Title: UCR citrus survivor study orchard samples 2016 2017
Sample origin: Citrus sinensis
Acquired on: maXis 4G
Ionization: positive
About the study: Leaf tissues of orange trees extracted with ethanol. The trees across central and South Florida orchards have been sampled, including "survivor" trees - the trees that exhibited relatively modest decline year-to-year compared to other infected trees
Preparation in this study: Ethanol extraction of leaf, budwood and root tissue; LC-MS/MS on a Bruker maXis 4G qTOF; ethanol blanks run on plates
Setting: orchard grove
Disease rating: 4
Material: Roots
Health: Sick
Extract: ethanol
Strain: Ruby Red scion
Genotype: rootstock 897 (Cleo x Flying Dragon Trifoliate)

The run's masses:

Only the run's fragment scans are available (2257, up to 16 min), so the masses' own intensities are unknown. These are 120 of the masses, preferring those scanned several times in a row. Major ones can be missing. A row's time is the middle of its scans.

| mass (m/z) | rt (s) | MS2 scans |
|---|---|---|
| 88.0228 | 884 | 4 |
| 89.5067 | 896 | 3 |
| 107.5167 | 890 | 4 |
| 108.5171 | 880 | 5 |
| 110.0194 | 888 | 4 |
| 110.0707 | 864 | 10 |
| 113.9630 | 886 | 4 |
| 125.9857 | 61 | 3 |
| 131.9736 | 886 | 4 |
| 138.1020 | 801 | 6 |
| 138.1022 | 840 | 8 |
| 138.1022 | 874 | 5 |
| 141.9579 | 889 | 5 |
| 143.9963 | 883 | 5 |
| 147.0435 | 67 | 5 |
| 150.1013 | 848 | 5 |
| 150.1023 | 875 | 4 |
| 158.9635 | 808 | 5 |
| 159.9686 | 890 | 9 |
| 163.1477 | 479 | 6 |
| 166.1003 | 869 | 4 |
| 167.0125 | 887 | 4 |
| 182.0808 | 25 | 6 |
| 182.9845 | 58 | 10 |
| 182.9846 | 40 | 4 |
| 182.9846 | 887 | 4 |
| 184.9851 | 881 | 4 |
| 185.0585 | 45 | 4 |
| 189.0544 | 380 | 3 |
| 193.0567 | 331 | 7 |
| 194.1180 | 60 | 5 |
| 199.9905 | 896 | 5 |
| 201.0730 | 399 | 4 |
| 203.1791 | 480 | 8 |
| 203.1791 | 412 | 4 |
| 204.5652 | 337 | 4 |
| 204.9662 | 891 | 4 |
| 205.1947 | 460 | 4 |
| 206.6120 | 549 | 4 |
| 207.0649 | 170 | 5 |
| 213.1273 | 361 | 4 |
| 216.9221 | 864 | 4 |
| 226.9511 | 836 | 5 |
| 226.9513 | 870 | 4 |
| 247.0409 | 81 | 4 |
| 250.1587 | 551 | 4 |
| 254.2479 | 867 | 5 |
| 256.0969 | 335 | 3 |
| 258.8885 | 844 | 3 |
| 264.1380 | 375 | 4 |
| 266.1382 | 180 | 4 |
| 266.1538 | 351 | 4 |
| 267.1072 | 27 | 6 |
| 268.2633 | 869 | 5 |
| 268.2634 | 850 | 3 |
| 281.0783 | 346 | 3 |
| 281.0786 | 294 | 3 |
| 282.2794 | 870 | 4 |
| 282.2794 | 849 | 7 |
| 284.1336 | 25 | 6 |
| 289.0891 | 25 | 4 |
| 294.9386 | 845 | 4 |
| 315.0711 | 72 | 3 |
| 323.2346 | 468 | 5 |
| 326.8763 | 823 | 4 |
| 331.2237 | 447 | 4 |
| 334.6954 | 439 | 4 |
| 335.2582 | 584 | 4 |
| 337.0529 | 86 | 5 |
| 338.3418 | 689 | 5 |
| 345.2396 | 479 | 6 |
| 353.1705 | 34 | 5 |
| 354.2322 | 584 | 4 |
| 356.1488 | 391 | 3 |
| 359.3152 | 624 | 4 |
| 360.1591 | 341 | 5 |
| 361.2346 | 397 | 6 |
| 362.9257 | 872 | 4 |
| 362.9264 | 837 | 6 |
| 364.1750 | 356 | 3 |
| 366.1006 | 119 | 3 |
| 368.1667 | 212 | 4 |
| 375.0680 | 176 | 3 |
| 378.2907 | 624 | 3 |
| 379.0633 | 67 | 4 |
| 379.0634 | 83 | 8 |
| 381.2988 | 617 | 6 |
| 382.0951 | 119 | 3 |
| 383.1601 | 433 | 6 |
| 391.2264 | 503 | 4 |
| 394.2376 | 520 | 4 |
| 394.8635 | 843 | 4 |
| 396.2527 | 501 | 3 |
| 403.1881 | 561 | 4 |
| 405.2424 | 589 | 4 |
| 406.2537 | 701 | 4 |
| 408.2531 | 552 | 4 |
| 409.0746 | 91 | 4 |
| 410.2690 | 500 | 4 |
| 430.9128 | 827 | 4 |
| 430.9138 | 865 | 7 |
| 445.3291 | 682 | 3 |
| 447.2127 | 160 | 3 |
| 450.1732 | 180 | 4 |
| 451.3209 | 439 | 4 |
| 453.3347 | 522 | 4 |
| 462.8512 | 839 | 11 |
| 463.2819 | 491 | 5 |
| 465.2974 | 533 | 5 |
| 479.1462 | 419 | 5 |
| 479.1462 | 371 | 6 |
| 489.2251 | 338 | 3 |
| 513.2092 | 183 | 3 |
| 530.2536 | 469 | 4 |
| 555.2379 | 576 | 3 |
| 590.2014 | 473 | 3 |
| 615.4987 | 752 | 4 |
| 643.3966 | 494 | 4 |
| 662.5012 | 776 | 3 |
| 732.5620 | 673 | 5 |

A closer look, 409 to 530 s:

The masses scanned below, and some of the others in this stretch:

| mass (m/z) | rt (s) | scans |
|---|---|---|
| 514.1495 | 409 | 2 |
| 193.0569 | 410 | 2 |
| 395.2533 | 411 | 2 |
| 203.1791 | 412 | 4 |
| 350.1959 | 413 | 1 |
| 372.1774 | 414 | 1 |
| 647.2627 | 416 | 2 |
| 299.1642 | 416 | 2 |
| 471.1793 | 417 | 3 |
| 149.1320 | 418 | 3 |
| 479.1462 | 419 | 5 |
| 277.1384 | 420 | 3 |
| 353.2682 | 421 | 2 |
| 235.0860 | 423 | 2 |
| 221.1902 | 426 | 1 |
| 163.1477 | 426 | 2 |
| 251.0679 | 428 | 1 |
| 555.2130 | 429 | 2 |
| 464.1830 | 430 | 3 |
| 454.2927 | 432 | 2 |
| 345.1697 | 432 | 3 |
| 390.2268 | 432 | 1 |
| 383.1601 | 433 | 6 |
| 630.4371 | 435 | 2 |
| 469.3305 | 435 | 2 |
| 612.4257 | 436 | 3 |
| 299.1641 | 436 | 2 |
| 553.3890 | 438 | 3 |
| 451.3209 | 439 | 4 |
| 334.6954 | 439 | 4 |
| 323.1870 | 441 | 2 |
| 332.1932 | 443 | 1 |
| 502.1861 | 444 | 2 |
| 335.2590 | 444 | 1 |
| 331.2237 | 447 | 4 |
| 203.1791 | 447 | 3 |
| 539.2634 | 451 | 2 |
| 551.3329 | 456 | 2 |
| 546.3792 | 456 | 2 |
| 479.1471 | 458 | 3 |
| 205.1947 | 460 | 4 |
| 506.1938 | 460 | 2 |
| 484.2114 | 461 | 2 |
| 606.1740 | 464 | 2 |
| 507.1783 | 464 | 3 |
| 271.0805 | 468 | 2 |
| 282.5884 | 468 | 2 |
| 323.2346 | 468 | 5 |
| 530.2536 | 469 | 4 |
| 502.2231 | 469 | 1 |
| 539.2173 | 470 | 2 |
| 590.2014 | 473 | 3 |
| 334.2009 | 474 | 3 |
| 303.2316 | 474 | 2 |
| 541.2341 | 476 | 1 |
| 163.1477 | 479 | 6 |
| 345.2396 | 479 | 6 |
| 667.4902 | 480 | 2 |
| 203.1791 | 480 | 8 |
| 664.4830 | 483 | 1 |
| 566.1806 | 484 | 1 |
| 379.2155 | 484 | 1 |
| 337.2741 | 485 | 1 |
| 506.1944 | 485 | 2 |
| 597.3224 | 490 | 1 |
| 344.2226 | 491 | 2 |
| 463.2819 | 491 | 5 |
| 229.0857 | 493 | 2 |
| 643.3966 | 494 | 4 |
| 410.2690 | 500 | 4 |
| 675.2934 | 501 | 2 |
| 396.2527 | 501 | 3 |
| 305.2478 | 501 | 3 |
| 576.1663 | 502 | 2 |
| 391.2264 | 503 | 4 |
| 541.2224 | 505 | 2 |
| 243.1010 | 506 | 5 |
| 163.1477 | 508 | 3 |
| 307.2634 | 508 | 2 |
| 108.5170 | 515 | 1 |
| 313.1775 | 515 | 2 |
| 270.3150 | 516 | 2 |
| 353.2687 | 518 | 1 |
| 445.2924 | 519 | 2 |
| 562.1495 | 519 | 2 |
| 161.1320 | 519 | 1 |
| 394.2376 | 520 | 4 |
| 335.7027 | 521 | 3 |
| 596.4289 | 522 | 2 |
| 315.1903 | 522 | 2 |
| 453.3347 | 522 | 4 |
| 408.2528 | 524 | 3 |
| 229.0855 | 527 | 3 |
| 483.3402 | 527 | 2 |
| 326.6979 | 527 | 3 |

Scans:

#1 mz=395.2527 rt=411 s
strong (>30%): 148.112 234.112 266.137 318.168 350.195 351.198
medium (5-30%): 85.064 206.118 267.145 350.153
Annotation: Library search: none. Tentative formulas, best first: C21H35N2O5+, score 0.19. Neutral losses: C2H7N to 350.195. Fragments with one fitting formula: 148.112 C10H14N+.

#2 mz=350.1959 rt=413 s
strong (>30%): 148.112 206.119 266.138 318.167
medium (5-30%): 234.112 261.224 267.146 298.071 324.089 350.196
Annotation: Peaks explained: 266.138 C14H20NO4+, 206.119 C12H16NO2+, 148.112 C10H14N+. Ion C19H28NO5+, likely [M+H]+ of C19H27NO5; structure open. Confidence 0.93. Likely class: Carboxylic acids and derivatives.

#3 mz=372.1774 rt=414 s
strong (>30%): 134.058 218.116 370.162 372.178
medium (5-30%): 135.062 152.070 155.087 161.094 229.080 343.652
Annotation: Appears at about the same time as scan 2, and the two masses fit one molecule, C19H27NO5, as [M+H]+ there and [M+Na]+ here. Going by this scan only: Ion formula probably C21H26NO5+. This scan alone may not settle the call. Confidence 0.51.

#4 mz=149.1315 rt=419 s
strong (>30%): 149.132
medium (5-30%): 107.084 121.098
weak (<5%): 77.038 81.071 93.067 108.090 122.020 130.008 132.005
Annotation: Composition C11H17+; not identified further. This scan alone may not settle the call.

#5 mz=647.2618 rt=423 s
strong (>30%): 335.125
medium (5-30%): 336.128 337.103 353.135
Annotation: Composition C38H40NaO8+; not identified further. Confidence 0.97.

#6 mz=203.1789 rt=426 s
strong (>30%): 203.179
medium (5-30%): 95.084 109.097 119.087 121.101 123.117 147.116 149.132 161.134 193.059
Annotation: Assigned ions: 149.132 C11H17+, 147.116 C11H15+, 121.101 C9H13+, 95.084 C7H11+. Composition C15H23+; not identified further. Confidence 1.00.

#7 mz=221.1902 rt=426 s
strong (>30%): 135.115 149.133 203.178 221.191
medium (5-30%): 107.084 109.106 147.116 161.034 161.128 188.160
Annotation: Fragments: 203.178 C15H23+, 149.133 C11H17+, 135.115 C10H15+. Composition C15H25O+; not identified further. Confidence 1.00.
Candidates for C15H24O [M+H]+, with the chance of each:
  Isoaromadendrene oxide, CC1CCC2C1C1C(CCC23CO3)C1(C)C, p=0.06
  Nootkatol, C=C(C)C1CCC2=CC(O)CC(C)C2(C)C1, p=0.04
  b-Caryophyllene oxide, C=C1CCC2OC2(C)CCC2C1CC2(C)C, p=0.03
  something else, p=0.87

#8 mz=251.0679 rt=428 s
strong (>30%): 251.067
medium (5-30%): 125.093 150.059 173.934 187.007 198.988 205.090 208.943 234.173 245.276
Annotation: Composition C14H12NaO3+; not identified further. This ion alone may not settle the call.

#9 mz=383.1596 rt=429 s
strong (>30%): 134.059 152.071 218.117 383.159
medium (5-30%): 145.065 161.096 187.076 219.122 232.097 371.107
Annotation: Ion C21H23N2O5+, likely [M+H]+ of C21H22N2O5; structure open. Confidence 0.92.

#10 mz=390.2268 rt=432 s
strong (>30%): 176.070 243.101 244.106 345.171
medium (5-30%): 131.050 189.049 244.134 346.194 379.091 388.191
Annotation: Ion formula probably C22H32NO5+. Confidence 0.61.

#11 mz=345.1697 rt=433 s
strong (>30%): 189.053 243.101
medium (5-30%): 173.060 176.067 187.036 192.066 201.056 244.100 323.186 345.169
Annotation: Ion C20H25O5+, likely [M+H]+ of C20H24O5; structure open. Confidence 0.93.
Candidates for C20H24O5 [M+H]+, with the chance of each:
  C=C(C)C(COC(=O)CC(C)C)c1c(OC)ccc2ccc(=O)oc12, p=0.07
  COc1ccc2ccc(=O)oc2c1CC=C(C)COC(=O)CC(C)C, p=0.05
  something else, p=0.88

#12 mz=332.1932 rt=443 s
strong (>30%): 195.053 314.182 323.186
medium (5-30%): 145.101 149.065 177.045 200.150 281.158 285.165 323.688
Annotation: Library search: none. Formula: undetermined. Neutral losses: H2O to 314.182, C5H8O4 to 200.150. Fragments with one fitting formula: 145.101 C11H13+.

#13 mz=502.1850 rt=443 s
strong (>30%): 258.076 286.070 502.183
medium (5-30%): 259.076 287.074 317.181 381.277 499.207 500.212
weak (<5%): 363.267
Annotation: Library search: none. Tentative formulas, best first: C24H33NNaO7S+, score 0.22; C21H32N3O9S+, score 0.13; C27H29NNaO7+, score 0.08.

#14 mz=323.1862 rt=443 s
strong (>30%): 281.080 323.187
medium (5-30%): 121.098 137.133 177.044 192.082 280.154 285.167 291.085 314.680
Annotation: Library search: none. Formula: undetermined. Fragments with one fitting formula: 137.133 C10H17+.

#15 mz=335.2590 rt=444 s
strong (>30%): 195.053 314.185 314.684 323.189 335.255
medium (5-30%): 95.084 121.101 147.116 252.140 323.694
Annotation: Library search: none. Formula: undetermined. Fragments with one fitting formula: 147.116 C11H15+, 121.101 C9H13+.

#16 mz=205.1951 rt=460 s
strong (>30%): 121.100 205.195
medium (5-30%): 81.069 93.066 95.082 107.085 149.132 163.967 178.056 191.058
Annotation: Composition C15H25+; not identified further. Confidence 1.00.

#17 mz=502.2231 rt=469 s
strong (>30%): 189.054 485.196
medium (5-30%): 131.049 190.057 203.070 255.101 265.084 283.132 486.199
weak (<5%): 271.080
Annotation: Ion C30H32NO6+, likely [M+NH4]+ of C30H28O6; structure open. Confidence 0.99. Likely class: Coumarins and derivatives.

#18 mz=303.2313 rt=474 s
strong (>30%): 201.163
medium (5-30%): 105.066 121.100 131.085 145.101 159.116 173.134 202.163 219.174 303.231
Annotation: Composition C20H31O2+; not identified further. Confidence 1.00. Likely class: Prenol lipids.

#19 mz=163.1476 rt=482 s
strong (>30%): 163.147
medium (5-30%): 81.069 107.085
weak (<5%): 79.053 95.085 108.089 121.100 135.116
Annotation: Assigned product ions: 107.085 C8H11+, 95.085 C7H11+, 81.069 C6H9+, 79.053 C6H7+. Composition C12H19+; not identified further. Confidence 1.00.

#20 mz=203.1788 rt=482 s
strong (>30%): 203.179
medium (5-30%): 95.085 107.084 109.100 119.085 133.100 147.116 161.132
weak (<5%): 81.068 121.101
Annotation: Composition C15H23+; not identified further. Confidence 1.00.

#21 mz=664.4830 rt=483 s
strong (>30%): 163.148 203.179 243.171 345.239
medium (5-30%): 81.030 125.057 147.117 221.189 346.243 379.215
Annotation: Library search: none. Formula: undetermined. Fragments with one fitting formula: 163.148 C12H19+, 147.117 C11H15+.

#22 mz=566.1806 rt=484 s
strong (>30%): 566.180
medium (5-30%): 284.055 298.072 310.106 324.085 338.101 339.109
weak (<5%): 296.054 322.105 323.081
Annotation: Ion C33H28NO8+, likely [M+H]+ of C33H27NO8; structure open. Confidence 0.98. Likely class: Quinolines and derivatives.

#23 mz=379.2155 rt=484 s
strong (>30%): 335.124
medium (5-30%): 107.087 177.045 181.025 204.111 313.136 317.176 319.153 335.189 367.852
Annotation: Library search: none. Formula: undetermined. Fragments with one fitting formula: 107.087 C8H11+.

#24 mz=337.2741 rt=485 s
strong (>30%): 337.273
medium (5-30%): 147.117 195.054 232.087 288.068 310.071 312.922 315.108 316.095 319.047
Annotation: Ion formula probably C21H37O3+.

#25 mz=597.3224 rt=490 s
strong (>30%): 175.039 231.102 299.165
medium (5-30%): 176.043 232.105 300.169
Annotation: Composition C38H45O6+; not identified further. Confidence 0.96.

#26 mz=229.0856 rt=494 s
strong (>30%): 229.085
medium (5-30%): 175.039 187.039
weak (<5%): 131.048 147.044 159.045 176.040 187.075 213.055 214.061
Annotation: Assigned ions: 187.039 C11H7O3+, 175.039 C10H7O3+. Ion C14H13O3+, likely [M+H]+ of C14H12O3; structure open. Confidence 0.85. Likely class: Coumarins and derivatives.
Candidates for C14H12O3 [M+H]+, with the chance of each:
  Seselin, CC1(C)C=Cc2c(ccc3ccc(=O)oc23)O1, p=0.09
  angenomalin, C=C(C)C1Cc2c(ccc3ccc(=O)oc23)O1, p=0.07
  something else, p=0.84

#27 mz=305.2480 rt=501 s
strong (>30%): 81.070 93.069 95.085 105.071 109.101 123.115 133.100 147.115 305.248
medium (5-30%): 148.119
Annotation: Composition C20H33O2+; not identified further. Confidence 1.00.
Candidates for C20H32O2 [M+H]+, with the chance of each:
  Drostanolone, CC1CC2(C)C(CCC3C4CCC(O)C4(C)CCC32)CC1=O, p=0.07
  17-Methyl-5alpha-androst-2-ene-1alpha,17beta-diol, CC12C(O)C=CCC1CCC1C2CCC2(C)C1CCC2(C)O, p=0.03
  something else, p=0.90

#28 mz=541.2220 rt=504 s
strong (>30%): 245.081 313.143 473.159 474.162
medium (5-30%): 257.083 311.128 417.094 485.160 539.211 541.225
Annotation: Ion C33H33O7+, likely [M+H]+ of C33H32O7; structure open. Confidence 0.96.

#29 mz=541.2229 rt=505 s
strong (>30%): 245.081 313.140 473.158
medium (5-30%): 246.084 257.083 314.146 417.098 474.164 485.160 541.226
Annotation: Peaks explained: 485.160 C29H25O7+, 473.158 C28H25O7+, 417.098 C24H17O7+, 313.140 C19H21O4+, 245.081 C14H13O4+. Ion C33H33O7+, likely [M+H]+ of C33H32O7; structure open. Confidence 0.97. Likely class: Coumarins and derivatives.

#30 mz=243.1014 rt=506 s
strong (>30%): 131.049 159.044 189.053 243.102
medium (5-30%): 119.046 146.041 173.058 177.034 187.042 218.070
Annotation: Composition C15H15O3+; not identified further. Confidence 1.00. Likely class: Coumarins and derivatives.
Candidates, with the chance of each:
  Meranzin, COc1ccc2ccc(=O)oc2c1CC(O)C(C)(C)O as [M+H-2H2O]+, p=0.14
  Auraptenol, C=C(C)C(O)Cc1c(OC)ccc2ccc(=O)oc12 as [M+H-H2O]+, p=0.05
  8-(2,3-dihydroxypentyl)-7-methoxychromen-2-one, CCC(O)C(O)Cc1c(OC)ccc2ccc(=O)oc12 as [M+H-2H2O]+, p=0.04
  something else, p=0.77

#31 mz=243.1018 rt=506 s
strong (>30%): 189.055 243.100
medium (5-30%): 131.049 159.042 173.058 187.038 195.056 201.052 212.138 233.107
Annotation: Peaks explained: 189.055 C11H9O3+, 173.058 C11H9O2+, 131.049 C9H7O+. Composition C15H15O3+; not identified further. Confidence 0.98. Likely class: Coumarins and derivatives.
Candidates, with the chance of each:
  Auraptenol, C=C(C)C(O)Cc1c(OC)ccc2ccc(=O)oc12 as [M+H-H2O]+, p=0.31
  Meranzin, COc1ccc2ccc(=O)oc2c1CC(O)C(C)(C)O as [M+H-2H2O]+, p=0.08
  something else, p=0.61

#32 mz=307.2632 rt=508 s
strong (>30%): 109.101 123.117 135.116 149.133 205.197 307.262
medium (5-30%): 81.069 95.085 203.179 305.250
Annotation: Fragment formulas: 149.133 C11H17+, 135.116 C10H15+, 123.117 C9H15+, 109.101 C8H13+. Composition C20H35O2+; not identified further. Confidence 1.00.

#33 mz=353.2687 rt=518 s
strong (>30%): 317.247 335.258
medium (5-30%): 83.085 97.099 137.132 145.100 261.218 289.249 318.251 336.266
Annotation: Ion formula probably C21H37O4+. Confidence 0.88.

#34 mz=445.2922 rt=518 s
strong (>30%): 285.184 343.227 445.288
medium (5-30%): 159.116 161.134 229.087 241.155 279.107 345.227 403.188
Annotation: Composition C25H42NaO5+; not identified further. This scan alone may not settle the call.

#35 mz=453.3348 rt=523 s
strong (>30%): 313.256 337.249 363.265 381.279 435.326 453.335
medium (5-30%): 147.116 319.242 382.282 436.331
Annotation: Fragments: 435.326 C30H43O2+, 381.279 C26H37O2+, 363.265 C26H35O+, 337.249 C24H33O+, 319.242 C24H31+, 147.116 C11H15+. Composition C30H45O3+; not identified further. Confidence 0.98.

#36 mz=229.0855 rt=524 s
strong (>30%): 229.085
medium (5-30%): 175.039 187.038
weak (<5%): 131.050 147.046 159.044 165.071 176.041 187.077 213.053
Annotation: Fragments: 213.053 C13H9O3+, 187.038 C11H7O3+, 175.039 C10H7O3+, 159.044 C10H7O2+, 131.050 C9H7O+. Ion C14H13O3+, likely [M+H]+ of C14H12O3; structure open. Confidence 0.95.
Candidates for C14H12O3 [M+H]+, with the chance of each:
  Seselin, CC1(C)C=Cc2c(ccc3ccc(=O)oc23)O1, p=0.09
  Xanthyletin, CC1(C)C=Cc2cc3ccc(=O)oc3cc2O1, p=0.09
  something else, p=0.82

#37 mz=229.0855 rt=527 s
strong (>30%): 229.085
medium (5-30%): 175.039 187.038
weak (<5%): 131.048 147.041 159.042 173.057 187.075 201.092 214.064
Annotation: Ion C14H13O3+, likely [M+H]+ of C14H12O3; structure open. Confidence 0.96.
Candidates for C14H12O3 [M+H]+, with the chance of each:
  Seselin, CC1(C)C=Cc2c(ccc3ccc(=O)oc23)O1, p=0.19
  Xanthyletin, CC1(C)C=Cc2cc3ccc(=O)oc3cc2O1, p=0.11
  something else, p=0.70

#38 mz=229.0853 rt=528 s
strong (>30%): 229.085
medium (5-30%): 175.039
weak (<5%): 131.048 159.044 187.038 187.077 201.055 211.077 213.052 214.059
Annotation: Assigned product ions: 201.055 C12H9O3+, 187.038 C11H7O3+, 175.039 C10H7O3+, 159.044 C10H7O2+, 131.048 C9H7O+. Ion C14H13O3+, likely [M+H]+ of C14H12O3; structure open. Confidence 0.96.
Candidates for C14H12O3 [M+H]+, with the chance of each:
  Seselin, CC1(C)C=Cc2c(ccc3ccc(=O)oc23)O1, p=0.10
  Xanthyletin, CC1(C)C=Cc2cc3ccc(=O)oc3cc2O1, p=0.10
  something else, p=0.80

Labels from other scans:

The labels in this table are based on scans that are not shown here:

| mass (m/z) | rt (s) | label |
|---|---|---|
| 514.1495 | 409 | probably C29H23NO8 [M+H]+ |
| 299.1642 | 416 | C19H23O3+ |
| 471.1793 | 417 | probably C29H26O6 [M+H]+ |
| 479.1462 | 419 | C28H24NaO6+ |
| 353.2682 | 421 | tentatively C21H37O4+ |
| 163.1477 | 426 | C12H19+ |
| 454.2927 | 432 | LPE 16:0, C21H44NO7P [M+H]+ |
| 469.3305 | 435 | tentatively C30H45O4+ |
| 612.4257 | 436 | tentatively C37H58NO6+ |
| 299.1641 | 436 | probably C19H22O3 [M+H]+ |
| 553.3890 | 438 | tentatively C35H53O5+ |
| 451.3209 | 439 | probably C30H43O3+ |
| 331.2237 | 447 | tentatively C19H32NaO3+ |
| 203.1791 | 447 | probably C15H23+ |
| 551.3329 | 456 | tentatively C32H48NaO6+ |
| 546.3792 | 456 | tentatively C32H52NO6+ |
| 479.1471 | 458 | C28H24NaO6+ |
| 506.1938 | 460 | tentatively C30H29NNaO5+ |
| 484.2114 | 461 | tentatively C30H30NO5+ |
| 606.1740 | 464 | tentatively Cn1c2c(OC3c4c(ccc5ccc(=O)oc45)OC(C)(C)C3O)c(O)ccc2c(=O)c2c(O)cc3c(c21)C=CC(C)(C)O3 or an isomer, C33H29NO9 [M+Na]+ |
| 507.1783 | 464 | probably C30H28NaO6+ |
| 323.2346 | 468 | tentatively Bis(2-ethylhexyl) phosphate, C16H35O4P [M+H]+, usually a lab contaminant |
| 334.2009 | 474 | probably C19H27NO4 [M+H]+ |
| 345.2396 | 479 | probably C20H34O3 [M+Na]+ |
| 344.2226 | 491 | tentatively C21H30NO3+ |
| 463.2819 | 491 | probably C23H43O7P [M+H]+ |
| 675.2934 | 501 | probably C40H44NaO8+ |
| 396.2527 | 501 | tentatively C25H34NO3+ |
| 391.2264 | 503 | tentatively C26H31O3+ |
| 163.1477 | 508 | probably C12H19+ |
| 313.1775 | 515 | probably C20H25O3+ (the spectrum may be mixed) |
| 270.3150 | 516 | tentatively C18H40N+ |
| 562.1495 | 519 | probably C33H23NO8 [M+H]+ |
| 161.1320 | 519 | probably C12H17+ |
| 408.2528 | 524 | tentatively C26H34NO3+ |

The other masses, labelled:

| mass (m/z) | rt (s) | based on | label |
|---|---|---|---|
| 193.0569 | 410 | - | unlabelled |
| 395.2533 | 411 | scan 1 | unlabelled |
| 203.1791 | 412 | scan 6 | C15H23+ |
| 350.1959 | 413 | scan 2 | probably C19H27NO5 [M+H]+ |
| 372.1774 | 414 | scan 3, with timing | tentatively C21H26NO5+, though it may just be [M+Na]+ of the molecule that gives 350.1959 (C19H27NO5) |
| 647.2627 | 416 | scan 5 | C38H40NaO8+ |
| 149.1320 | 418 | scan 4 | probably C11H17+ |
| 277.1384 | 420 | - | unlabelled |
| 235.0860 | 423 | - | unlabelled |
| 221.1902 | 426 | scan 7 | C15H25O+ |
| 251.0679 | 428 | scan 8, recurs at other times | probably C14H12NaO3+ (perhaps background, or a peak's tail) |
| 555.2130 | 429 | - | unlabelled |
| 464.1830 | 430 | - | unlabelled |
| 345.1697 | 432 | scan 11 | probably C20H24O5 [M+H]+ |
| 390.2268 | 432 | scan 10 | tentatively C22H32NO5+ |
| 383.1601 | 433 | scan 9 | probably C21H22N2O5 [M+H]+ |
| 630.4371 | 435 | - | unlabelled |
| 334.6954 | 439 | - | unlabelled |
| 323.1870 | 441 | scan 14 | unlabelled |
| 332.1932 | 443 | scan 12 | unlabelled |
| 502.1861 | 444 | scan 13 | unlabelled |
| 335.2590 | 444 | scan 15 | unlabelled |
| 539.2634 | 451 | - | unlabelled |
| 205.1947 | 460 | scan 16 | C15H25+ |
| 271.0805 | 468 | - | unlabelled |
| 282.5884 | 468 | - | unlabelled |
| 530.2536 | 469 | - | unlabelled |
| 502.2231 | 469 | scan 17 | probably C30H28O6 [M+NH4]+ |
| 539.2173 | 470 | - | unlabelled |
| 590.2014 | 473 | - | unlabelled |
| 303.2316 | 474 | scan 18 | C20H31O2+ |
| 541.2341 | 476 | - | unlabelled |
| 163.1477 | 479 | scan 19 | C12H19+ |
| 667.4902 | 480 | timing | probably [2M+Na]+ of the molecule that gives 345.2396 (C20H34O3) |
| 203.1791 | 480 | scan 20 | C15H23+ |
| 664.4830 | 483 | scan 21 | unlabelled |
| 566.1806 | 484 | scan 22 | probably C33H27NO8 [M+H]+ |
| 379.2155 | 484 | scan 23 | unlabelled |
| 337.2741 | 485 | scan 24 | tentatively C21H37O3+ |
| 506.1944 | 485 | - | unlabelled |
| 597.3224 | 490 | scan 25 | C38H45O6+ |
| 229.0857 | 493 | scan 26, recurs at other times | probably C14H12O3 [M+H]+ (perhaps background, or a peak's tail) |
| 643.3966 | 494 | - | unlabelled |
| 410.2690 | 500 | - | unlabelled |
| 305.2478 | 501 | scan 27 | C20H33O2+ |
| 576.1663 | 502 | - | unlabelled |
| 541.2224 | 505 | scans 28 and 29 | probably C33H32O7 [M+H]+ |
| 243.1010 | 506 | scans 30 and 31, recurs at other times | C15H15O3+ (perhaps background, or a peak's tail) |
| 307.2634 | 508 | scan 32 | C20H35O2+ |
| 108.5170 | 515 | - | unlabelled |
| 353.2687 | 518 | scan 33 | tentatively C21H37O4+ |
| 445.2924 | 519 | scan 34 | probably C25H42NaO5+ |
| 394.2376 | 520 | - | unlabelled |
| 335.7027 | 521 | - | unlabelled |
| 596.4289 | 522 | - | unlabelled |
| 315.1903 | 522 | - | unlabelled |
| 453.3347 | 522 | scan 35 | C30H45O3+ |
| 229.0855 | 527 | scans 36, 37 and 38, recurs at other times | probably C14H12O3 [M+H]+ (perhaps background, or a peak's tail) |
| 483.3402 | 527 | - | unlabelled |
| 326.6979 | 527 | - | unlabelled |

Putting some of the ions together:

- At 479 s, 2 masses probably come from one molecule, C20H34O3: 345.2396 [M+Na]+ and 667.4902 [2M+Na]+.